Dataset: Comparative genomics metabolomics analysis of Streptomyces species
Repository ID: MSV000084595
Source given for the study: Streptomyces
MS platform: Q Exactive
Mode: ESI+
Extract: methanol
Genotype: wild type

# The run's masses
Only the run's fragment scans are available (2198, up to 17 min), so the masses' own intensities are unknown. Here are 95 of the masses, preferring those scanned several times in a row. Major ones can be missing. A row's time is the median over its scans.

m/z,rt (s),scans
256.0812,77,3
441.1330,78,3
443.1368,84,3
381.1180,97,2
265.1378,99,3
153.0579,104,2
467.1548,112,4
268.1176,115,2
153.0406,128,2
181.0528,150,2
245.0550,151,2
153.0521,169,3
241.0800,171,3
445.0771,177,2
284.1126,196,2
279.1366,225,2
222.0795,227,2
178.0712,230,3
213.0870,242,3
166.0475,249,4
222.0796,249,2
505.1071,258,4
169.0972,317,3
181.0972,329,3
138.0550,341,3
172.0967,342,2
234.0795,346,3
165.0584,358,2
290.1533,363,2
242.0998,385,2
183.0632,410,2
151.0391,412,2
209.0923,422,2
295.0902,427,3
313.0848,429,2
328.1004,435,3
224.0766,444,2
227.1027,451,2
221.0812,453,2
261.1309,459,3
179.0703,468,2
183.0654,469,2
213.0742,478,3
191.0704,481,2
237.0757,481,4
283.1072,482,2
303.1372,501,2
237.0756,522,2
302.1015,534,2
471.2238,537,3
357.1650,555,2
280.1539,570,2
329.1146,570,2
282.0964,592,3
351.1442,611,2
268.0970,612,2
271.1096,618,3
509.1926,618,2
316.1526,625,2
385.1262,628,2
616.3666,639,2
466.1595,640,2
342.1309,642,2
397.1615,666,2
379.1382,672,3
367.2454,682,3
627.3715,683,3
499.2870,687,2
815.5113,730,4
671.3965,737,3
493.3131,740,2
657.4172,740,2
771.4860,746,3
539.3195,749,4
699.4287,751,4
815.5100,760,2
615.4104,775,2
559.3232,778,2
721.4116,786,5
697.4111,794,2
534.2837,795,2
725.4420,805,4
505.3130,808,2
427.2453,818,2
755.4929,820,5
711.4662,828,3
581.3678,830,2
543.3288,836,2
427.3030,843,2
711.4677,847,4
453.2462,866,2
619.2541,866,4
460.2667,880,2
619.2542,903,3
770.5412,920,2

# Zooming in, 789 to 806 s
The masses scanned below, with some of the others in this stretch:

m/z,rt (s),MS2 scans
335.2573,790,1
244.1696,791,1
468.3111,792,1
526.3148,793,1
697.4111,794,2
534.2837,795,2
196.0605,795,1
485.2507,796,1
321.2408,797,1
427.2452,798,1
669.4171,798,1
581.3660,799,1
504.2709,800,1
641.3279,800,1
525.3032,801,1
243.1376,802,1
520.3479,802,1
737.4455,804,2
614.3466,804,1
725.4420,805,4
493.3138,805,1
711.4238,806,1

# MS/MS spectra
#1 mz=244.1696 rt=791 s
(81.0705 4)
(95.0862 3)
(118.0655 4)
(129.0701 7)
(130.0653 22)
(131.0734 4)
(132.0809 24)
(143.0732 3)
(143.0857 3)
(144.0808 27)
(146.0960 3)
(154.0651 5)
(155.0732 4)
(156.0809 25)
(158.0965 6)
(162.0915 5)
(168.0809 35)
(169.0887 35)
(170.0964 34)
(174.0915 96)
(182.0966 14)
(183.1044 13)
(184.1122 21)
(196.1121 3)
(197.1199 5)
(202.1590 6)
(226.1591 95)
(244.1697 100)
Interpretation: Ion C16H22NO+, likely [M+H]+ of C16H21NO; structure open. Confidence 0.83.
Annotated peaks:
  244.1697 C16H22NO+ (precursor)
  226.1591 C16H20N+ loss of H2O
  202.1590 C14H20N+ loss of C2H2O
  184.1122 C13H14N+ loss of C3H8O
  183.1044 C13H13N+•
  182.0966 C13H12N+
  174.0915 C11H12NO+ loss of C5H10
  170.0964 C12H12N+ loss of C4H10O
  169.0887 C12H11N+•
  162.0915 C10H12NO+ loss of C6H10
  158.0965 C11H12N+ loss of C5H10O
  156.0809 C11H10N+ loss of C5H12O
  144.0808 C10H10N+
  132.0809 C9H10N+
  130.0653 C9H8N+
  129.0701 C10H9+
  118.0655 C8H8N+

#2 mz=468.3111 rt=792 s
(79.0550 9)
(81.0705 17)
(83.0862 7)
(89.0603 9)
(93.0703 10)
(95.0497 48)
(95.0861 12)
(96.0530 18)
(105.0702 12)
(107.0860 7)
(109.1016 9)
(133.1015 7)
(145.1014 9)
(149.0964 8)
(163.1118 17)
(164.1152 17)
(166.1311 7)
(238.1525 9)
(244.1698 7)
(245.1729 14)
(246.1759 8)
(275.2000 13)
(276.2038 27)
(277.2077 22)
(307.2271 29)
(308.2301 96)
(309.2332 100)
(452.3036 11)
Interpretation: Small ions: 163.1118 C11H15O+, 149.0964 C10H13O+, 145.1014 C11H13+, 133.1015 C10H13+, 109.1016 C8H13+, 107.0860 C8H11+, 105.0702 C8H9+, 95.0861 C7H11+, 95.0497 C6H7O+, 93.0703 C7H9+, 89.0603 C4H9O2+, 83.0862 C6H11+, 81.0705 C6H9+, 79.0550 C6H7+.

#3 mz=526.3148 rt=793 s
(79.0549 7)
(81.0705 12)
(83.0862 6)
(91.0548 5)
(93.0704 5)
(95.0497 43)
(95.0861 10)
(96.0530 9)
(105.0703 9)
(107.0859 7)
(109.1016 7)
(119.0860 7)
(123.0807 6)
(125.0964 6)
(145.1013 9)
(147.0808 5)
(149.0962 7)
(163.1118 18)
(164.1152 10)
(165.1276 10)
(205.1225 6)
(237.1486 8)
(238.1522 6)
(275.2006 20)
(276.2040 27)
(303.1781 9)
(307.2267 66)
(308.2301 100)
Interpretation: Small ions: 165.1276 C11H17O+, 163.1118 C11H15O+, 149.0962 C10H13O+, 145.1013 C11H13+, 125.0964 C8H13O+, 123.0807 C8H11O+, 119.0860 C9H11+, 109.1016 C8H13+, 107.0859 C8H11+, 105.0703 C8H9+, 95.0861 C7H11+, 95.0497 C6H7O+, 93.0704 C7H9+, 91.0548 C7H7+, 83.0862 C6H11+, 81.0705 C6H9+, 79.0549 C6H7+.

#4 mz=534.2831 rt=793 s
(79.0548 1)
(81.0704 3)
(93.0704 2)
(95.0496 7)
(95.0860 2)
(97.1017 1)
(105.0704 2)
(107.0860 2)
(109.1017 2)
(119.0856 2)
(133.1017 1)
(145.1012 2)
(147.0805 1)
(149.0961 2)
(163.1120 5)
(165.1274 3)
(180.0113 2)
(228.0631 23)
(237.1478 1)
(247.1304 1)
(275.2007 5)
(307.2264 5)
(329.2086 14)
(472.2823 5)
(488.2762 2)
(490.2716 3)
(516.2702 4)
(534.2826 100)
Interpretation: Small ions: 163.1120 C11H15O+, 149.0961 C10H13O+, 145.1012 C11H13+, 133.1017 C10H13+, 119.0856 C9H11+, 109.1017 C8H13+, 107.0860 C8H11+, 105.0704 C8H9+, 97.1017 C7H13+, 95.0860 C7H11+, 95.0496 C6H7O+, 93.0704 C7H9+, 81.0704 C6H9+, 79.0548 C6H7+.

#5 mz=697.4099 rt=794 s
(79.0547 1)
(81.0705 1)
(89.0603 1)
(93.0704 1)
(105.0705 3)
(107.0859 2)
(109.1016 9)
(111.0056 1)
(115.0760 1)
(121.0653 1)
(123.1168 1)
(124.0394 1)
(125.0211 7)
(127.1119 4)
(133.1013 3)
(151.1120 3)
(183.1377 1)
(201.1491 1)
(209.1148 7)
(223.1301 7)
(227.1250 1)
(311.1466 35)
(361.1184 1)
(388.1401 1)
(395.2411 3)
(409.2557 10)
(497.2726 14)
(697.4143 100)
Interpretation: Small ions: 151.1120 C10H15O+, 133.1013 C10H13+, 127.1119 C8H15O+, 109.1016 C8H13+, 107.0859 C8H11+, 105.0705 C8H9+.

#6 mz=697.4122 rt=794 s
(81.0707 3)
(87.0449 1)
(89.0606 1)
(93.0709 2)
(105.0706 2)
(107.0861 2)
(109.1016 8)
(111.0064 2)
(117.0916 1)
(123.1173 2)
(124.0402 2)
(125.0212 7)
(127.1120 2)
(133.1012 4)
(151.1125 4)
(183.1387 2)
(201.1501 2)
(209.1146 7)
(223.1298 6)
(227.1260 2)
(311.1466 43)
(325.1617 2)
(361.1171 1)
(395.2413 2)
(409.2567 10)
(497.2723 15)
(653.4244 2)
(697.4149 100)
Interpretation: Small ions: 151.1125 C10H15O+, 133.1012 C10H13+, 109.1016 C8H13+.

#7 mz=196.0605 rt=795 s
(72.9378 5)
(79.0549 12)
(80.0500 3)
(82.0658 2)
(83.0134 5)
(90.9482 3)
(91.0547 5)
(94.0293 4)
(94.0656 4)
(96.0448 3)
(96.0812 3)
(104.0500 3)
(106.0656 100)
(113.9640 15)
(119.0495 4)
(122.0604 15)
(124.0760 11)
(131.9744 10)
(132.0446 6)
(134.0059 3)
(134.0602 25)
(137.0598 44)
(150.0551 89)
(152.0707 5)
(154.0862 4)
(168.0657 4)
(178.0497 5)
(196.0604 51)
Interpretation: Composition C9H10NO4+; not identified further. Confidence 1.00.
Annotated peaks:
  196.0604 C9H10NO4+ (precursor)
  178.0497 C9H8NO3+ loss of H2O
  168.0657 C8H10NO3+ loss of CO
  152.0707 C8H10NO2+ loss of CO2
  150.0551 C8H8NO2+ loss of CH2O2
  137.0598 C8H9O2+ loss of CHNO2
  134.0602 C8H8NO+ loss of CH2O3
  132.0446 C8H6NO+ loss of CH2O2 + H2O
  124.0760 C7H10NO+ loss of C2O3
  122.0604 C7H8NO+ loss of C2H2O3
  106.0656 C7H8N+ loss of C2H2O4
  94.0656 C6H8N+
  91.0547 C7H7+
  83.0134 C4H3O2+
  79.0549 C6H7+

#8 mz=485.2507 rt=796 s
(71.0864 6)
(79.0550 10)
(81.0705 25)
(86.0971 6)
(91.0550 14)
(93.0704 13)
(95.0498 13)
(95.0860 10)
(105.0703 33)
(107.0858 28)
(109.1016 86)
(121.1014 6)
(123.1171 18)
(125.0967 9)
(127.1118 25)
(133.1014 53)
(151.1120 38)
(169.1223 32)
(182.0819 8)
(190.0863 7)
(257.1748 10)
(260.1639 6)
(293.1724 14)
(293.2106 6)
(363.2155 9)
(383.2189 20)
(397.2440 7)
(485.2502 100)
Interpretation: Ion formula probably C26H38NaO7+. Confidence 0.63.
Annotated peaks:
  485.2502 C26H38NaO7+ (precursor)
  383.2189 C22H32NaO4+
  363.2155 C19H32NaO5+
  293.2106 C16H30NaO3+
  293.1724 C15H26NaO4+
  257.1748 C14H25O4+
  169.1223 C10H17O2+
  151.1120 C10H15O+
  133.1014 C10H13+
  127.1118 C8H15O+
  125.0967 C8H13O+
  123.1171 C9H15+
  121.1014 C9H13+
  109.1016 C8H13+
  107.0858 C8H11+
  105.0703 C8H9+
  95.0860 C7H11+
  95.0498 C6H7O+
  93.0704 C7H9+
  91.0550 C7H7+
  81.0705 C6H9+
  79.0550 C6H7+
  71.0864 C5H11+

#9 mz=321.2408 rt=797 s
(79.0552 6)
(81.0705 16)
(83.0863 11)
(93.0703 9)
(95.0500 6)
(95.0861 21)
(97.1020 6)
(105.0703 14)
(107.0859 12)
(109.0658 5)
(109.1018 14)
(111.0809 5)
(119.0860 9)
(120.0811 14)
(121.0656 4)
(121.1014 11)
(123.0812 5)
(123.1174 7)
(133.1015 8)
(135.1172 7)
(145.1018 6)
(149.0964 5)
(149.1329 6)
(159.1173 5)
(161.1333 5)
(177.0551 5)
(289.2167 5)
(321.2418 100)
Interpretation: Small ions: 149.0964 C10H13O+, 135.1172 C10H15+, 133.1015 C10H13+, 123.1174 C9H15+, 121.1014 C9H13+, 121.0656 C8H9O+, 120.0811 C8H10N+, 119.0860 C9H11+, 111.0809 C7H11O+, 109.1018 C8H13+, 107.0859 C8H11+, 105.0703 C8H9+, 97.1020 C7H13+, 95.0861 C7H11+, 93.0703 C7H9+, 83.0863 C6H11+, 81.0705 C6H9+. Commonly read as 120.0811 (phenylalanine immonium), though other structures fit.

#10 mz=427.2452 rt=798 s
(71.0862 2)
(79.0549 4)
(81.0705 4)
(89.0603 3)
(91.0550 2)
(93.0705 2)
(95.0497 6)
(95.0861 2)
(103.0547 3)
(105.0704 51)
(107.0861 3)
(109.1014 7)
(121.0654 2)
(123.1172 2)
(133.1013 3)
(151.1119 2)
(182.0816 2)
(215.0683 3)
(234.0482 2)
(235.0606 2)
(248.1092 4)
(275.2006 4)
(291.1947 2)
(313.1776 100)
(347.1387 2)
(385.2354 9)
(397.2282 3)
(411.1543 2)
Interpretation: Ion formula probably C24H36NaO5+. Confidence 0.60.
Annotated peaks:
  385.2354 C22H34NaO4+ loss of C2H2O
  313.1776 C18H26NaO3+
  275.2006 C18H27O2+
  109.1014 C8H13+
  105.0704 C8H9+
  95.0497 C6H7O+
  81.0705 C6H9+

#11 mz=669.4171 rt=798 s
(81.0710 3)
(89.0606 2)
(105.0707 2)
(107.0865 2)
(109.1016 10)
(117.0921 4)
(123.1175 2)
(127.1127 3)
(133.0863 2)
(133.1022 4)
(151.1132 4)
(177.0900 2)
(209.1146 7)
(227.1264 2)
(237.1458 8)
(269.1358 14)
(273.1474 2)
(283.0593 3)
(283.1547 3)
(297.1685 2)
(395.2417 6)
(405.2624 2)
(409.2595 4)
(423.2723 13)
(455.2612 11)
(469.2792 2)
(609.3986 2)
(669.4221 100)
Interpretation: Neutral losses: C2H4O2 to 609.3986. Small ions: 133.0863 C6H13O3+, 123.1175 C9H15+, 109.1016 C8H13+, 105.0707 C8H9+.

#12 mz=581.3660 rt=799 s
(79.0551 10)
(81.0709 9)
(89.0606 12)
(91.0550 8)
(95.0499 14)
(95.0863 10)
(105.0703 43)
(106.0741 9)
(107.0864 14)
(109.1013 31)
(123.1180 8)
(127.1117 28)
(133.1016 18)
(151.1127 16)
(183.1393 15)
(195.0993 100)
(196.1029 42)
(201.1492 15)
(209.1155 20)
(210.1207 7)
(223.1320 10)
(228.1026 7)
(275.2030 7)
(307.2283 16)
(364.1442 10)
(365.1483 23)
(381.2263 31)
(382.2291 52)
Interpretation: Small ions: 151.1127 C10H15O+, 133.1016 C10H13+, 127.1117 C8H15O+, 109.1013 C8H13+, 107.0864 C8H11+, 105.0703 C8H9+, 95.0863 C7H11+, 95.0499 C6H7O+, 91.0550 C7H7+.

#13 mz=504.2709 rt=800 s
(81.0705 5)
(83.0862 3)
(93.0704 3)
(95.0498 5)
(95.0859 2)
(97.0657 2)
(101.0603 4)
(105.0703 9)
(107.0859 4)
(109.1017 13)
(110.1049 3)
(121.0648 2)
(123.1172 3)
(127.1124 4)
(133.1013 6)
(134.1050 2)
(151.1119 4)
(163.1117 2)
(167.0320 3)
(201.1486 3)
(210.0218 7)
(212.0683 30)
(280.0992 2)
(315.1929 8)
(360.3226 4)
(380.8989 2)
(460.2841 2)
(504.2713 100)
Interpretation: Small ions: 151.1119 C10H15O+, 133.1013 C10H13+, 127.1124 C8H15O+, 123.1172 C9H15+, 121.0648 C8H9O+, 109.1017 C8H13+, 107.0859 C8H11+, 105.0703 C8H9+, 101.0603 C5H9O2+, 95.0859 C7H11+, 95.0498 C6H7O+, 93.0704 C7H9+, 83.0862 C6H11+, 81.0705 C6H9+. Tentative formulas, best first: C22H44NNaO8P+ 0.20.

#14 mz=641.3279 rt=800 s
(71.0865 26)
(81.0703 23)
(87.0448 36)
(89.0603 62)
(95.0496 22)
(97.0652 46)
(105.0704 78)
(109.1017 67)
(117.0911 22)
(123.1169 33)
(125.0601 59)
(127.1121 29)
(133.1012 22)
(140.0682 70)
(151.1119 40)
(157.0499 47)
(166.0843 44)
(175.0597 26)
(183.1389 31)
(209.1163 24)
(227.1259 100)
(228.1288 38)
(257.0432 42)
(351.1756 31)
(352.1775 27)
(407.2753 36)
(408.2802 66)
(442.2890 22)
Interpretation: Small ions: 157.0499 C7H9O4+, 151.1119 C10H15O+, 133.1012 C10H13+, 127.1121 C8H15O+, 125.0601 C7H9O2+, 123.1169 C9H15+, 117.0911 C6H13O2+, 109.1017 C8H13+, 105.0704 C8H9+, 97.0652 C6H9O+, 95.0496 C6H7O+, 89.0603 C4H9O2+, 87.0448 C4H7O2+, 81.0703 C6H9+. Commonly read as 89.0603 (polyethylene glycol unit), though other structures fit.

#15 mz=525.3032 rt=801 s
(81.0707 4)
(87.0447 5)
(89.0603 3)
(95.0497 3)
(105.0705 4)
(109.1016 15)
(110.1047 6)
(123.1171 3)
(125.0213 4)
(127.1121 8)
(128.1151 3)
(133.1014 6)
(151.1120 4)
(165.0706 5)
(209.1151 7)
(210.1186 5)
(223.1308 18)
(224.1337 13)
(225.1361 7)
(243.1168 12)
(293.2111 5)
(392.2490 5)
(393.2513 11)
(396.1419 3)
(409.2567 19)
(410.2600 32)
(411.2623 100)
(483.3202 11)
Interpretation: Small ions: 165.0706 C13H9+, 133.1014 C10H13+, 127.1121 C8H15O+, 109.1016 C8H13+, 87.0447 C4H7O2+.

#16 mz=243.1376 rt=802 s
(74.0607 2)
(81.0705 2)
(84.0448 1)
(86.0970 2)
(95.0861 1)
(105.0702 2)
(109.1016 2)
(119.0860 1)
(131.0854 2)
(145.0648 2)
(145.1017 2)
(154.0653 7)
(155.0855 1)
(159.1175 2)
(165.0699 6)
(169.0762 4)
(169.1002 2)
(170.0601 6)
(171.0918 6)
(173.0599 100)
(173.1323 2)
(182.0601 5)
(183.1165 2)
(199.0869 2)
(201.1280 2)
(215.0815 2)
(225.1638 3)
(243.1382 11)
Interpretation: Ion formula probably C16H19O2+. Confidence 0.65.
Annotated peaks:
  243.1382 C16H19O2+ (precursor)
  173.0599 C11H9O2+ loss of C5H10
  165.0699 C13H9+

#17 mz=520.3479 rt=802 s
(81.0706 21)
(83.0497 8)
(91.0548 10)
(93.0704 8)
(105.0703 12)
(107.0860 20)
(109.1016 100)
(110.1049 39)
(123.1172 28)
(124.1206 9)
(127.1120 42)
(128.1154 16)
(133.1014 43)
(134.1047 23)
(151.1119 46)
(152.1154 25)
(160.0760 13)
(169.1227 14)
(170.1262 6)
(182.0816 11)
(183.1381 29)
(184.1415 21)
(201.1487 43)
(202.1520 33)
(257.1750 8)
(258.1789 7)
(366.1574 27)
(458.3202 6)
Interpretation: Ion formula probably C26H50NO9+. Confidence 0.65.
Annotated peaks:
  257.1750 C14H25O4+
  201.1487 C11H21O3+
  183.1381 C11H19O2+
  182.0816 C9H12NO3+
  169.1227 C10H17O2+
  160.0760 C10H10NO+
  151.1119 C10H15O+
  133.1014 C10H13+
  127.1120 C8H15O+
  123.1172 C9H15+
  109.1016 C8H13+
  107.0860 C8H11+
  105.0703 C8H9+
  93.0704 C7H9+
  91.0548 C7H7+
  83.0497 C5H7O+
  81.0706 C6H9+

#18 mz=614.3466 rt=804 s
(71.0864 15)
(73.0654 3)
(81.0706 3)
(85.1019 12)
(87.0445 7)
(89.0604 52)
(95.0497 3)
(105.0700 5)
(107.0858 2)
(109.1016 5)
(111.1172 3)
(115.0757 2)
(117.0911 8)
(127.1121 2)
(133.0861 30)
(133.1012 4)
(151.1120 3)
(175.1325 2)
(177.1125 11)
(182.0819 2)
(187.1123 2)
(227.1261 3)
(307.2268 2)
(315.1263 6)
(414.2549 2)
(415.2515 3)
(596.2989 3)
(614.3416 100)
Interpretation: Small ions: 151.1120 C10H15O+, 133.1012 C10H13+, 133.0861 C6H13O3+, 117.0911 C6H13O2+, 111.1172 C8H15+, 109.1016 C8H13+, 105.0700 C8H9+, 95.0497 C6H7O+, 89.0604 C4H9O2+, 87.0445 C4H7O2+, 85.1019 C6H13+, 81.0706 C6H9+, 73.0654 C4H9O+. Commonly read as 133.0861 (polyethylene glycol unit), 89.0604 (polyethylene glycol unit), though other structures fit. Tentative formulas, best first: C31H53NO9P+ 0.13.

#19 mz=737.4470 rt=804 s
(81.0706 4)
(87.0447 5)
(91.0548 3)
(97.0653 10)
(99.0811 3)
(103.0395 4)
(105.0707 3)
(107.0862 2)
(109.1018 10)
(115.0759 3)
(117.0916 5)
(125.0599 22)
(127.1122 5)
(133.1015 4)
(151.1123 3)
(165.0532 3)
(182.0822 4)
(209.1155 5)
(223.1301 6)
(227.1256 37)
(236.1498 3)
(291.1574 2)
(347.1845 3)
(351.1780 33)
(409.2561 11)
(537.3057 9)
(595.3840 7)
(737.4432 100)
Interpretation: Small ions: 151.1123 C10H15O+, 133.1015 C10H13+, 127.1122 C8H15O+, 125.0599 C7H9O2+, 117.0916 C6H13O2+, 115.0759 C6H11O2+, 109.1018 C8H13+, 107.0862 C8H11+, 105.0707 C8H9+, 103.0395 C4H7O3+, 99.0811 C6H11O+, 97.0653 C6H9O+, 91.0548 C7H7+, 87.0447 C4H7O2+, 81.0706 C6H9+.

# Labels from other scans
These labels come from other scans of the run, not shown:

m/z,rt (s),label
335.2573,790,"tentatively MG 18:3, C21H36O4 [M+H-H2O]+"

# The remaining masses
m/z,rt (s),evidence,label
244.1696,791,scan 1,probably C16H21NO [M+H]+
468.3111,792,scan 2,not assigned
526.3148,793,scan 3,not assigned
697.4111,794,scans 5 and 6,not assigned
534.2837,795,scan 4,not assigned
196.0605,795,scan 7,C9H10NO4+
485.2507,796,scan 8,tentatively C26H38NaO7+
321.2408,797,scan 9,not assigned
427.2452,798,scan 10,tentatively C24H36NaO5+
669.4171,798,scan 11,not assigned
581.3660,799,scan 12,not assigned
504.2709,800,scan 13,not assigned
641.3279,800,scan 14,not assigned
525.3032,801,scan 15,not assigned
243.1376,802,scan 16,tentatively C16H19O2+
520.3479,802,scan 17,tentatively C26H50NO9+
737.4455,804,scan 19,not assigned
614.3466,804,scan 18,not assigned
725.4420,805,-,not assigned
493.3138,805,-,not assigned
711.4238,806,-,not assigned